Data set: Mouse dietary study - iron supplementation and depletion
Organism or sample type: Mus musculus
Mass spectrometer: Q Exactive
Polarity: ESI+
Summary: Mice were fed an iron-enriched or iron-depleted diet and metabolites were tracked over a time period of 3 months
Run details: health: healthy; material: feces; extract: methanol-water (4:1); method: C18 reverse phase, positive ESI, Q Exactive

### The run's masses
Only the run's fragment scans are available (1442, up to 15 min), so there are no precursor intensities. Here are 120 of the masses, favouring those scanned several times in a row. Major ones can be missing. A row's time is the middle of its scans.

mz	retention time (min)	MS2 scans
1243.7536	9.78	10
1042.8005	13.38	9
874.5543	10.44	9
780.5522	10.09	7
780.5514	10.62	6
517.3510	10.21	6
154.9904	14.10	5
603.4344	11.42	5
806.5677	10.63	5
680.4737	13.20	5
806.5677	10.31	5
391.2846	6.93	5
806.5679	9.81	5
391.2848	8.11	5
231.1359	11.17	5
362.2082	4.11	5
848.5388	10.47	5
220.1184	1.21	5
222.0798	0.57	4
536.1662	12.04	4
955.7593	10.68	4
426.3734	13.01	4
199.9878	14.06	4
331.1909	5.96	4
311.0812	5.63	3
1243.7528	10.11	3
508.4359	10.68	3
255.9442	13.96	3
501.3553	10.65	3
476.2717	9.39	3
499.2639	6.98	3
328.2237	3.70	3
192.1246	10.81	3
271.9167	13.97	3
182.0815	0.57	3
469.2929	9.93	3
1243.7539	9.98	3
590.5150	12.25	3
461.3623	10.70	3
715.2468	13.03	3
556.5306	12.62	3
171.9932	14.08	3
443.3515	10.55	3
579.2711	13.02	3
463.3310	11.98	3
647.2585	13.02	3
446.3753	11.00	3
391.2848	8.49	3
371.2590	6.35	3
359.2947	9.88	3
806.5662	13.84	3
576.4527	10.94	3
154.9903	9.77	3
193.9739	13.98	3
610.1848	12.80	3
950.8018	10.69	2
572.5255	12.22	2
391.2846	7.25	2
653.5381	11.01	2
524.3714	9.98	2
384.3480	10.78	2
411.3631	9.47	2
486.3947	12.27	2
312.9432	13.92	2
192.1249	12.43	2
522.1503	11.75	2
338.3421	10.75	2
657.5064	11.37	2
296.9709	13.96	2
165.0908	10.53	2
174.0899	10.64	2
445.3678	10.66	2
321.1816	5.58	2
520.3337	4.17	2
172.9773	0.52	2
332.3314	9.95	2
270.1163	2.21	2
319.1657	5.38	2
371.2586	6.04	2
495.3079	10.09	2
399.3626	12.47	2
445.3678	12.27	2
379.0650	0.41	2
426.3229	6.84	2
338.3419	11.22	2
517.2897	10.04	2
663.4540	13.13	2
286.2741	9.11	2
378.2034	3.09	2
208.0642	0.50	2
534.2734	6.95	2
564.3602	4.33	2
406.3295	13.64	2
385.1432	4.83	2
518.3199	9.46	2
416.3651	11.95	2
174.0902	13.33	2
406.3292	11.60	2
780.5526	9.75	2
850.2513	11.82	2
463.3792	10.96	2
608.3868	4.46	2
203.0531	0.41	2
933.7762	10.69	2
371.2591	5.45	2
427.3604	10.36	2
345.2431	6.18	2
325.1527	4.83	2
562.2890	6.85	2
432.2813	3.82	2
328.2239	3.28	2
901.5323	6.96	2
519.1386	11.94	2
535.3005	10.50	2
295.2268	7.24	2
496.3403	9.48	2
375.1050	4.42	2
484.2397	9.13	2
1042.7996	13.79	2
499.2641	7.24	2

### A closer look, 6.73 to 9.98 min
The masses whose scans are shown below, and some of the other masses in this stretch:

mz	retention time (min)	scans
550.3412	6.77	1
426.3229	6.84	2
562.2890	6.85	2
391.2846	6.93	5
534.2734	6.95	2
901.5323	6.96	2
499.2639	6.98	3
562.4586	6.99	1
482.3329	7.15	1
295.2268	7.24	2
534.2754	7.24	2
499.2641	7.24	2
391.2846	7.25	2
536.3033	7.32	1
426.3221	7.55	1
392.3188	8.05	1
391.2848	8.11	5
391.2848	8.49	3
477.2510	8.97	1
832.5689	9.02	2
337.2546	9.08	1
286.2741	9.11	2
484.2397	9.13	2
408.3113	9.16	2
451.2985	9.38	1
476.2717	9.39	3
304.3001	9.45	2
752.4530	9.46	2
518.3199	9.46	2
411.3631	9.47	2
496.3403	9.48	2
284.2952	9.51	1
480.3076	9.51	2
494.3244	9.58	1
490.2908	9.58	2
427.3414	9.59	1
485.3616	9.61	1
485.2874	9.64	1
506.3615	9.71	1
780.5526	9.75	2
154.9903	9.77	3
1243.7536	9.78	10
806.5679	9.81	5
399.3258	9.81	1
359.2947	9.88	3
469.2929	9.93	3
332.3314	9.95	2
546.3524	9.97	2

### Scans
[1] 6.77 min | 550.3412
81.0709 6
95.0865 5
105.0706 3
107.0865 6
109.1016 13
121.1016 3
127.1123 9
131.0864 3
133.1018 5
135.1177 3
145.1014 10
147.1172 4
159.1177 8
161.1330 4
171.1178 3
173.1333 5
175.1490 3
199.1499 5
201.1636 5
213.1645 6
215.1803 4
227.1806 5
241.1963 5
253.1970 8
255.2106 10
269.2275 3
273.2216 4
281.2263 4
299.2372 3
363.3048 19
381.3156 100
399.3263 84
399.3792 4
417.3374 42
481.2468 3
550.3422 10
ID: C27H52NO8S+; most likely C27H48O8S as [M+NH4]+. No structure assigned.

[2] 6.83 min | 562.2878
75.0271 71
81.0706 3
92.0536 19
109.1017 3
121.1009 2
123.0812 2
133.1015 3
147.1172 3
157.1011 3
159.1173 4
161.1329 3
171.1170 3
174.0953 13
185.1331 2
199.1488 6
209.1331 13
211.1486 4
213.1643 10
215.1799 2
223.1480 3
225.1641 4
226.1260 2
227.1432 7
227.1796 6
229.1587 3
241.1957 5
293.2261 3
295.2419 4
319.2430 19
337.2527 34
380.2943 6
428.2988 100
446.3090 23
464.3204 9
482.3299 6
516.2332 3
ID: C27H48NO7S2+; most likely C27H47NO7S2 as [M+H]+. No structure assigned. Confidence 0.86.
Ranked candidates for C27H47NO7S2 [M+H]+: 0.15 CSCCNC(=O)CCC(C)C1CCC2C3C(O)CC4CC(OS(=O)(=O)O)CCC4(C)C3CC(O)C12C (in silico); 0.04 CSCCNC(=O)CCC(C)C1CCC2C3C(OS(=O)(=O)O)CC4CC(O)CCC4(C)C3CC(O)C12C (in silico); 0.81 other
Peak formulas, by exact mass: m/z 75.0271 C3H7S+; m/z 92.0536 C3H10NS+; m/z 159.1173 C12H15+; m/z 174.0953 C8H16NOS+; m/z 199.1488 C15H19+; m/z 209.1331 C16H17+; m/z 213.1643 C16H21+; m/z 227.1432 C16H19O+; m/z 227.1796 C17H23+; m/z 241.1957 C18H25+; m/z 295.2419 C22H31+; m/z 319.2430 C24H31+; m/z 337.2527 C24H33O+; m/z 464.3204 C27H46NO3S+; m/z 482.3299 C27H48NO4S+

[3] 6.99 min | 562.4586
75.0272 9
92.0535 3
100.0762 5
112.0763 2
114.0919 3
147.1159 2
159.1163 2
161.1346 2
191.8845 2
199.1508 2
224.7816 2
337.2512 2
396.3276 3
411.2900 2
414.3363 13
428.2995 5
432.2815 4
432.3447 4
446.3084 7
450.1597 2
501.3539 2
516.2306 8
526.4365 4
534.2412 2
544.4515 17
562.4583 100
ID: Composition C33H60N3O4+; not identified further. This scan alone may not settle the call.

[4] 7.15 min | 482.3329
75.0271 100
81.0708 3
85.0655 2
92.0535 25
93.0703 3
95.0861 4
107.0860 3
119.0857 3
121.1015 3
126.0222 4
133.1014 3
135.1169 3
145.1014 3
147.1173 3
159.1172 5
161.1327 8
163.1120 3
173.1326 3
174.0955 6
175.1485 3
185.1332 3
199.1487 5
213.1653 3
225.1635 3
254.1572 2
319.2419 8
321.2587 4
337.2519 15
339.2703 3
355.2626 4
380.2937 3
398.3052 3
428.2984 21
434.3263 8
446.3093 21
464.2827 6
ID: [M+H]+ of C27H47NO4S; best candidate, uncertain: CSCCNC(=O)CCC(C)C1CCC2C3C(O)C(O)C4CC(O)CCC4(C)C3CCC12C. Confidence 0.57.
Ranked candidates for C27H47NO4S [M+H]+: 0.57 CSCCNC(=O)CCC(C)C1CCC2C3C(O)C(O)C4CC(O)CCC4(C)C3CCC12C; 0.17 CSCCNC(=O)CCC(C)C1CCC2C3C(O)CC4CC(O)CCC4(C)C3CC(O)C12C; 0.26 other
Peak formulas, by exact mass: m/z 75.0271 C3H7S+; m/z 92.0535 C3H10NS+; m/z 95.0861 C7H11+; m/z 126.0222 C2H8NO3S+; m/z 159.1172 C12H15+; m/z 161.1327 C12H17+; m/z 174.0955 C8H16NOS+; m/z 199.1487 C15H19+; m/z 319.2419 C24H31+; m/z 428.2984 C27H42NOS+; m/z 434.3263 C26H44NO4+; m/z 446.3093 C27H44NO2S+

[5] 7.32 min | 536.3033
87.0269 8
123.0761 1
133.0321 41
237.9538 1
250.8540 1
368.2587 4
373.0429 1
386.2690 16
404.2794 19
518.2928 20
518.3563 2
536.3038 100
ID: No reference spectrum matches. Formula candidates: C27H47NNaO6S+ 0.30. Precursor loses H2O to 518.2928.

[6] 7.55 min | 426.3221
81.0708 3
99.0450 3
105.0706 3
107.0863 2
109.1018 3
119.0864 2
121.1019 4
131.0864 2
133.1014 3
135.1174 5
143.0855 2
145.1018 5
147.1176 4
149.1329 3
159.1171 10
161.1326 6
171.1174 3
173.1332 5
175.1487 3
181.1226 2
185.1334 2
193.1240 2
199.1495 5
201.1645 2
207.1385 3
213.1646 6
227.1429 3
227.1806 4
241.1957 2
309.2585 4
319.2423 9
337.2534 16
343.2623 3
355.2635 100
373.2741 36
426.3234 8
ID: Likely Muricholic acid, CC(CCC(=O)O)C1CCC2C3C(O)C(O)C4CC(O)CCC4(C)C3CCC12C (C24H40O5, [M+NH4]+). Confidence 0.72.
Ranked candidates for C24H40O5 [M+NH4]+: 0.72 Muricholic acid, CC(CCC(=O)O)C1CCC2C3C(O)C(O)C4CC(O)CCC4(C)C3CCC12C; 0.05 CC(CCC(=O)O)C1CCC2C3C(O)CC4CC(O)CCC4(C)C3C(O)CC12C; 0.23 other
Peak formulas, by exact mass: m/z 135.1174 C10H15+; m/z 145.1018 C11H13+; m/z 147.1176 C11H15+; m/z 159.1171 C12H15+; m/z 161.1326 C12H17+; m/z 173.1332 C13H17+; m/z 199.1495 C15H19+; m/z 213.1646 C16H21+; m/z 337.2534 C24H33O+; m/z 355.2635 C24H35O2+; m/z 373.2741 C24H37O3+; m/z 426.3234 C24H44NO5+ precursor

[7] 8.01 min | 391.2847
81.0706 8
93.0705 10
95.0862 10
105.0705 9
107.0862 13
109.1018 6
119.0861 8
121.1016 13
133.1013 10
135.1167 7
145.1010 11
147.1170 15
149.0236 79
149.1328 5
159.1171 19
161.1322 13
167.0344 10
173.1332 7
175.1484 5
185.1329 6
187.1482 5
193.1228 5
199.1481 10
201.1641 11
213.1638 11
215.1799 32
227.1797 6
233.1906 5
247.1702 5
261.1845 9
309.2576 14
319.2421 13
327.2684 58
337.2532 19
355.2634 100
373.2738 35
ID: Composition C24H39O4+; not identified further. Confidence 1.00. Class: Steroids and steroid derivatives.
Peak formulas, by exact mass: m/z 81.0706 C6H9+; m/z 93.0705 C7H9+; m/z 95.0862 C7H11+; m/z 105.0705 C8H9+; m/z 107.0862 C8H11+; m/z 109.1018 C8H13+; m/z 119.0861 C9H11+; m/z 121.1016 C9H13+; m/z 133.1013 C10H13+; m/z 135.1167 C10H15+; m/z 145.1010 C11H13+; m/z 147.1170 C11H15+; m/z 149.0236 C8H5O3+; m/z 149.1328 C11H17+; m/z 159.1171 C12H15+; m/z 161.1322 C12H17+; m/z 167.0344 C8H7O4+; m/z 173.1332 C13H17+; m/z 175.1484 C13H19+; m/z 185.1329 C14H17+; m/z 187.1482 C14H19+; m/z 193.1228 C12H17O2+; m/z 199.1481 C15H19+; m/z 201.1641 C15H21+; m/z 213.1638 C16H21+; m/z 215.1799 C16H23+; m/z 227.1797 C17H23+; m/z 233.1906 C16H25O+; m/z 247.1702 C16H23O2+; m/z 309.2576 C23H33+; m/z 319.2421 C24H31+; m/z 327.2684 C23H35O+; m/z 337.2532 C24H33O+; m/z 355.2634 C24H35O2+; m/z 373.2738 C24H37O3+

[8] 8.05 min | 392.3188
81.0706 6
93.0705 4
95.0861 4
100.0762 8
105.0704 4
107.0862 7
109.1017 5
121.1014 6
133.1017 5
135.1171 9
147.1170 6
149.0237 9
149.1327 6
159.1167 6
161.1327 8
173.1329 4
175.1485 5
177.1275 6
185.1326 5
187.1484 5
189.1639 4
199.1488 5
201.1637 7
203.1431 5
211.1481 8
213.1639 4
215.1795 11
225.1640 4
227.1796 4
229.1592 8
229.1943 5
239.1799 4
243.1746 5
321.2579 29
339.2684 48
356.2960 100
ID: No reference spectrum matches. No confident formula. Small ions: 161.1327 C12H17+, 149.1327 C11H17+, 147.1170 C11H15+, 135.1171 C10H15+, 121.1014 C9H13+, 107.0862 C8H11+, 100.0762 C5H10NO+, 81.0706 C6H9+.

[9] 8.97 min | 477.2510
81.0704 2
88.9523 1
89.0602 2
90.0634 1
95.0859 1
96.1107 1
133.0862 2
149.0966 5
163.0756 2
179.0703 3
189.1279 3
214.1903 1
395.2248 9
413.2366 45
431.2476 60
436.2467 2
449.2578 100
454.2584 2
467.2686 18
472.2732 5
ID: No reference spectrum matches. Formula candidates: C25H38N2O5P+ 0.31. Precursor loses CO to 449.2578, CH2O2 to 431.2476, CH2O2 + H2O to 413.2366. Small ions: 149.0966 C10H13O+.

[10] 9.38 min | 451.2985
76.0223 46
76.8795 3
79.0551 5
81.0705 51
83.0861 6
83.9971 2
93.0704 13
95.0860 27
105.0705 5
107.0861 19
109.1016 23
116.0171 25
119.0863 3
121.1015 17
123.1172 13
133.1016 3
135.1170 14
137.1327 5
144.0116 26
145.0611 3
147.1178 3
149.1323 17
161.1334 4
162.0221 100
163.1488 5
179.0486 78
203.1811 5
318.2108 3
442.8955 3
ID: C25H43N2O3S+; most likely C25H42N2O3S as [M+H]+. No structure assigned. Confidence 0.77.
Ranked candidates for C25H42N2O3S [M+H]+: 0.47 S-[(2E,6E,10E)-geranylgeranyl]-cysteinylglycine, CC(C)=CCCC(C)=CCCC(C)=CCCC(C)=CCSCC(N)C(=O)NCC(=O)O; 0.53 other
Peak formulas, by exact mass: m/z 76.0223 C2H6NS+; m/z 79.0551 C6H7+; m/z 81.0705 C6H9+; m/z 83.0861 C6H11+; m/z 93.0704 C7H9+; m/z 95.0860 C7H11+; m/z 105.0705 C8H9+; m/z 107.0861 C8H11+; m/z 109.1016 C8H13+; m/z 116.0171 C4H6NOS+; m/z 121.1015 C9H13+; m/z 123.1172 C9H15+; m/z 135.1170 C10H15+; m/z 137.1327 C10H17+; m/z 144.0116 C5H6NO2S+; m/z 149.1323 C11H17+; m/z 162.0221 C5H8NO3S+; m/z 163.1488 C12H19+; m/z 179.0486 C5H11N2O3S+; m/z 203.1811 C15H23+

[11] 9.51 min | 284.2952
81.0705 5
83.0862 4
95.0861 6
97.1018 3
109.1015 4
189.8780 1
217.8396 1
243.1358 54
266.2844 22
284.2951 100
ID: Composition C18H38NO+; not identified further. May be an in-source fragment.

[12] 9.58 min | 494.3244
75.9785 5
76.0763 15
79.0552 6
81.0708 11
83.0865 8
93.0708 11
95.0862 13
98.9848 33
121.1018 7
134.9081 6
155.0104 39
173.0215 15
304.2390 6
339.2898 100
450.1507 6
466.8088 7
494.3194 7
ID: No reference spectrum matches. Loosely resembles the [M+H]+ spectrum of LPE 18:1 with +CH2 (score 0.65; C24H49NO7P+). Formula candidates: C24H49NO7P+ 0.64. Top candidate: [M+H]+ of C24H48NO7P. Under C24H49NO7P+: assigned ions: 339.2898 C21H39O3+, 173.0215 C3H10O6P+, 155.0104 C3H8O5P+, 121.1018 C9H13+, 98.9848 H4O4P+, 95.0862 C7H11+, 93.0708 C7H9+, 83.0865 C6H11+, 81.0708 C6H9+, 79.0552 C6H7+, 76.0763 C3H10NO+.

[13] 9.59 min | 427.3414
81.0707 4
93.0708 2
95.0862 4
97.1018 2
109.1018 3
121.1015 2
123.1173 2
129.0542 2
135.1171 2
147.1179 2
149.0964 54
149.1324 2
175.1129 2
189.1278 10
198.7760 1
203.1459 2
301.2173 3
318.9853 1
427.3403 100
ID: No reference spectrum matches. Formula candidates: C25H47O5+ 0.68. Top candidate: [M+H]+ of C25H46O5. Under C25H47O5+: fragment formulas: 189.1278 C13H17O+, 149.0964 C10H13O+, 147.1179 C11H15+, 109.1018 C8H13+, 95.0862 C7H11+, 81.0707 C6H9+.

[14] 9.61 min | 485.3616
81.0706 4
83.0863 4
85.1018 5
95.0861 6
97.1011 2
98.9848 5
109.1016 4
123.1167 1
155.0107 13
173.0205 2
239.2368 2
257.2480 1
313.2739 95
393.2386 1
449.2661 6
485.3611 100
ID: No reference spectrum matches. Formula candidates: C31H49O4+ 0.24. Small ions: 95.0861 C7H11+.

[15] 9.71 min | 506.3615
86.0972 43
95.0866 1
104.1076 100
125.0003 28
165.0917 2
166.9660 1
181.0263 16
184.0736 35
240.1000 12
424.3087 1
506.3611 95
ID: A weak lead: LPC O-18:2, C26H52NO6P, [M+H]+. Confidence 0.50.
Peak formulas, by exact mass: m/z 86.0972 C5H12N+; m/z 104.1076 C5H14NO+; m/z 125.0003 C2H6O4P+; m/z 181.0263 C5H10O5P+; m/z 184.0736 C5H15NO4P+; m/z 240.1000 C8H19NO5P+; m/z 506.3611 C26H53NO6P+ precursor

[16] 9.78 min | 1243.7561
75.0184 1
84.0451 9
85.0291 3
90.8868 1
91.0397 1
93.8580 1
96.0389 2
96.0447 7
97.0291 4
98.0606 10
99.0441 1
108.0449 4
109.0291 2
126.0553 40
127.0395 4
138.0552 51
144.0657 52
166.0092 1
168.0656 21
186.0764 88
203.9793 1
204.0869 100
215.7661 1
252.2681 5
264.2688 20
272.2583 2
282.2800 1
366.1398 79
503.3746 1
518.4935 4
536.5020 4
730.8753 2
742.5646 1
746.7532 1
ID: [M+H]+ of C60H110N2O24; a weak lead is iGb4Cer t18:0/16:1, CCCCCCC=CCCCCCCCC(=O)NC(COC1OC(CO)C(OC2OC(CO)C(O)C(OC3OC(CO)C(O)C(OC4OC(CO)C(O)C(O)C4NC(C)=O)C3O)C2O)C(O)C1O)C(O)C(O)CCCCCCCCCCCCCC or something close to it. Confidence 0.52. Class: Sphingolipids.
Peak formulas, by exact mass: m/z 84.0451 C4H6NO+; m/z 96.0447 C5H6NO+; m/z 98.0606 C5H8NO+; m/z 126.0553 C6H8NO2+; m/z 127.0395 C6H7O3+; m/z 138.0552 C7H8NO2+; m/z 144.0657 C6H10NO3+; m/z 168.0656 C8H10NO3+; m/z 186.0764 C8H12NO4+; m/z 204.0869 C8H14NO5+; m/z 264.2688 C18H34N+; m/z 366.1398 C14H24NO10+

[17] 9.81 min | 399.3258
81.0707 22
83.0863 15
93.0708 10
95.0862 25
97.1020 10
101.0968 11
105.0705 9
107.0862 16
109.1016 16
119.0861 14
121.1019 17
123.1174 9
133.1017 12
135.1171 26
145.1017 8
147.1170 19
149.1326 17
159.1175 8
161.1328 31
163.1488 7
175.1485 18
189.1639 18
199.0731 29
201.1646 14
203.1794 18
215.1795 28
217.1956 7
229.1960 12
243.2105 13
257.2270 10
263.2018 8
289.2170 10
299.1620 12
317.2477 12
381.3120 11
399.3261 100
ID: C27H43O2+; most likely C27H46O4 as [M+H-2H2O]+. No structure assigned. Confidence 0.74.
Ranked candidates: 0.18 3beta,7beta-Dihydroxy-5beta-cholestan-26-oic acid, CC(CCCC(C)C1CCC2C3C(O)CC4CC(O)CCC4(C)C3CCC12C)C(=O)O as [M+H-2H2O]+; 0.18 3-hydroxy-5-cholestenoic acid, CC(CCCC(C)C1CCC2C3CC=C4CC(O)CCC4(C)C3CCC12C)C(=O)O as [M+H-H2O]+; 0.64 other
Peak formulas, by exact mass: m/z 81.0707 C6H9+; m/z 83.0863 C6H11+; m/z 93.0708 C7H9+; m/z 95.0862 C7H11+; m/z 97.1020 C7H13+; m/z 101.0968 C6H13O+; m/z 105.0705 C8H9+; m/z 107.0862 C8H11+; m/z 109.1016 C8H13+; m/z 119.0861 C9H11+; m/z 121.1019 C9H13+; m/z 123.1174 C9H15+; m/z 133.1017 C10H13+; m/z 135.1171 C10H15+; m/z 145.1017 C11H13+; m/z 147.1170 C11H15+; m/z 149.1326 C11H17+; m/z 159.1175 C12H15+; m/z 161.1328 C12H17+; m/z 163.1488 C12H19+; m/z 175.1485 C13H19+; m/z 189.1639 C14H21+; m/z 201.1646 C15H21+; m/z 203.1794 C15H23+; m/z 215.1795 C16H23+; m/z 217.1956 C16H25+; m/z 229.1960 C17H25+; m/z 257.2270 C19H29+; m/z 263.2018 C17H27O2+; m/z 289.2170 C19H29O2+; m/z 317.2477 C21H33O2+; m/z 399.3261 C27H43O2+ precursor

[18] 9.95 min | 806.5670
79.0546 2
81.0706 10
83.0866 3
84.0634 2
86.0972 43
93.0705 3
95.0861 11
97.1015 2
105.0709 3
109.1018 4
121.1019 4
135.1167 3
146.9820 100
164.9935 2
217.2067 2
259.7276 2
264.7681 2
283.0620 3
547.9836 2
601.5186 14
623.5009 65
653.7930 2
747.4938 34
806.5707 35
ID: C44H82NNaO8P+; most likely C44H82NO8P as [M+Na]+. No structure assigned. Confidence 0.81.
Peak formulas, by exact mass: m/z 81.0706 C6H9+; m/z 86.0972 C5H12N+; m/z 95.0861 C7H11+; m/z 121.1019 C9H13+; m/z 146.9820 C2H5NaO4P+; m/z 601.5186 C37H70NaO4+; m/z 747.4938 C41H73NaO8P+; m/z 806.5707 C44H82NNaO8P+ precursor

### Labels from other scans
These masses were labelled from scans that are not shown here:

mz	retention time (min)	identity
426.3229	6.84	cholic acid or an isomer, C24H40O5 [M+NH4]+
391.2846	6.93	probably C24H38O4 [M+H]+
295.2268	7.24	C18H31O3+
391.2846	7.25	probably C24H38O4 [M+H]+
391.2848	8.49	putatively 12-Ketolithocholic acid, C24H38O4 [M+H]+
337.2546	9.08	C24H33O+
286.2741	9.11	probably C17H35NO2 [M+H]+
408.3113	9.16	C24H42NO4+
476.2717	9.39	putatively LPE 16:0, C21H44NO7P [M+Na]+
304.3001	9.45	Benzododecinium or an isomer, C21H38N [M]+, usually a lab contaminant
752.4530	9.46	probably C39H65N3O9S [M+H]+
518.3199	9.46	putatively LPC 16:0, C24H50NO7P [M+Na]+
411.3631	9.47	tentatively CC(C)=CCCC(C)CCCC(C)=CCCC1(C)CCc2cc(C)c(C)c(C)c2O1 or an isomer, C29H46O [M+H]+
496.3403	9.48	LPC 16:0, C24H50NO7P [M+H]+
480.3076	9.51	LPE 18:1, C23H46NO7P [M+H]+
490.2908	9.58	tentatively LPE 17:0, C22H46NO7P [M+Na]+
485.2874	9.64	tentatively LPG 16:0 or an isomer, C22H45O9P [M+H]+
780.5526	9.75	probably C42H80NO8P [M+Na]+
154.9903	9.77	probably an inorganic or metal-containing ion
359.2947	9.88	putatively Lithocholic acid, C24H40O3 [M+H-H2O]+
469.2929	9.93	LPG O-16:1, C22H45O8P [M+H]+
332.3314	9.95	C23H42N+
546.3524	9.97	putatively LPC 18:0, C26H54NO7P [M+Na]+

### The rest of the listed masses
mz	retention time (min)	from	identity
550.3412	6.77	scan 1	probably C27H48O8S [M+NH4]+
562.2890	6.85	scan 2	probably C27H47NO7S2 [M+H]+
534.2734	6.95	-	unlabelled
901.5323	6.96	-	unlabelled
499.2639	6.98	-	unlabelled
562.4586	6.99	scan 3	probably C33H60N3O4+
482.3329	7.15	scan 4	tentatively CSCCNC(=O)CCC(C)C1CCC2C3C(O)C(O)C4CC(O)CCC4(C)C3CCC12C, C27H47NO4S [M+H]+
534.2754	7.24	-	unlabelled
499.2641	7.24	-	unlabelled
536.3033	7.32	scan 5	unlabelled
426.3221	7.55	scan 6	likely Muricholic acid, C24H40O5 [M+NH4]+
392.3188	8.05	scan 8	unlabelled
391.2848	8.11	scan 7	C24H39O4+
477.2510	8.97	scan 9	unlabelled
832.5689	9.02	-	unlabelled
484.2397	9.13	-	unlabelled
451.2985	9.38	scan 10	probably C25H42N2O3S [M+H]+
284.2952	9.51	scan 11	probably C18H38NO+
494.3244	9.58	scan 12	unlabelled
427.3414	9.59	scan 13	unlabelled
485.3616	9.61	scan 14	unlabelled
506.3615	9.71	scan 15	tentatively LPC O-18:2, C26H52NO6P [M+H]+
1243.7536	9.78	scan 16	tentatively iGb4Cer t18:0/16:1 or an isomer, C60H110N2O24 [M+H]+
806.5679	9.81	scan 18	probably C44H82NO8P [M+Na]+
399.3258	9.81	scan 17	probably C27H46O4 [M+H-2H2O]+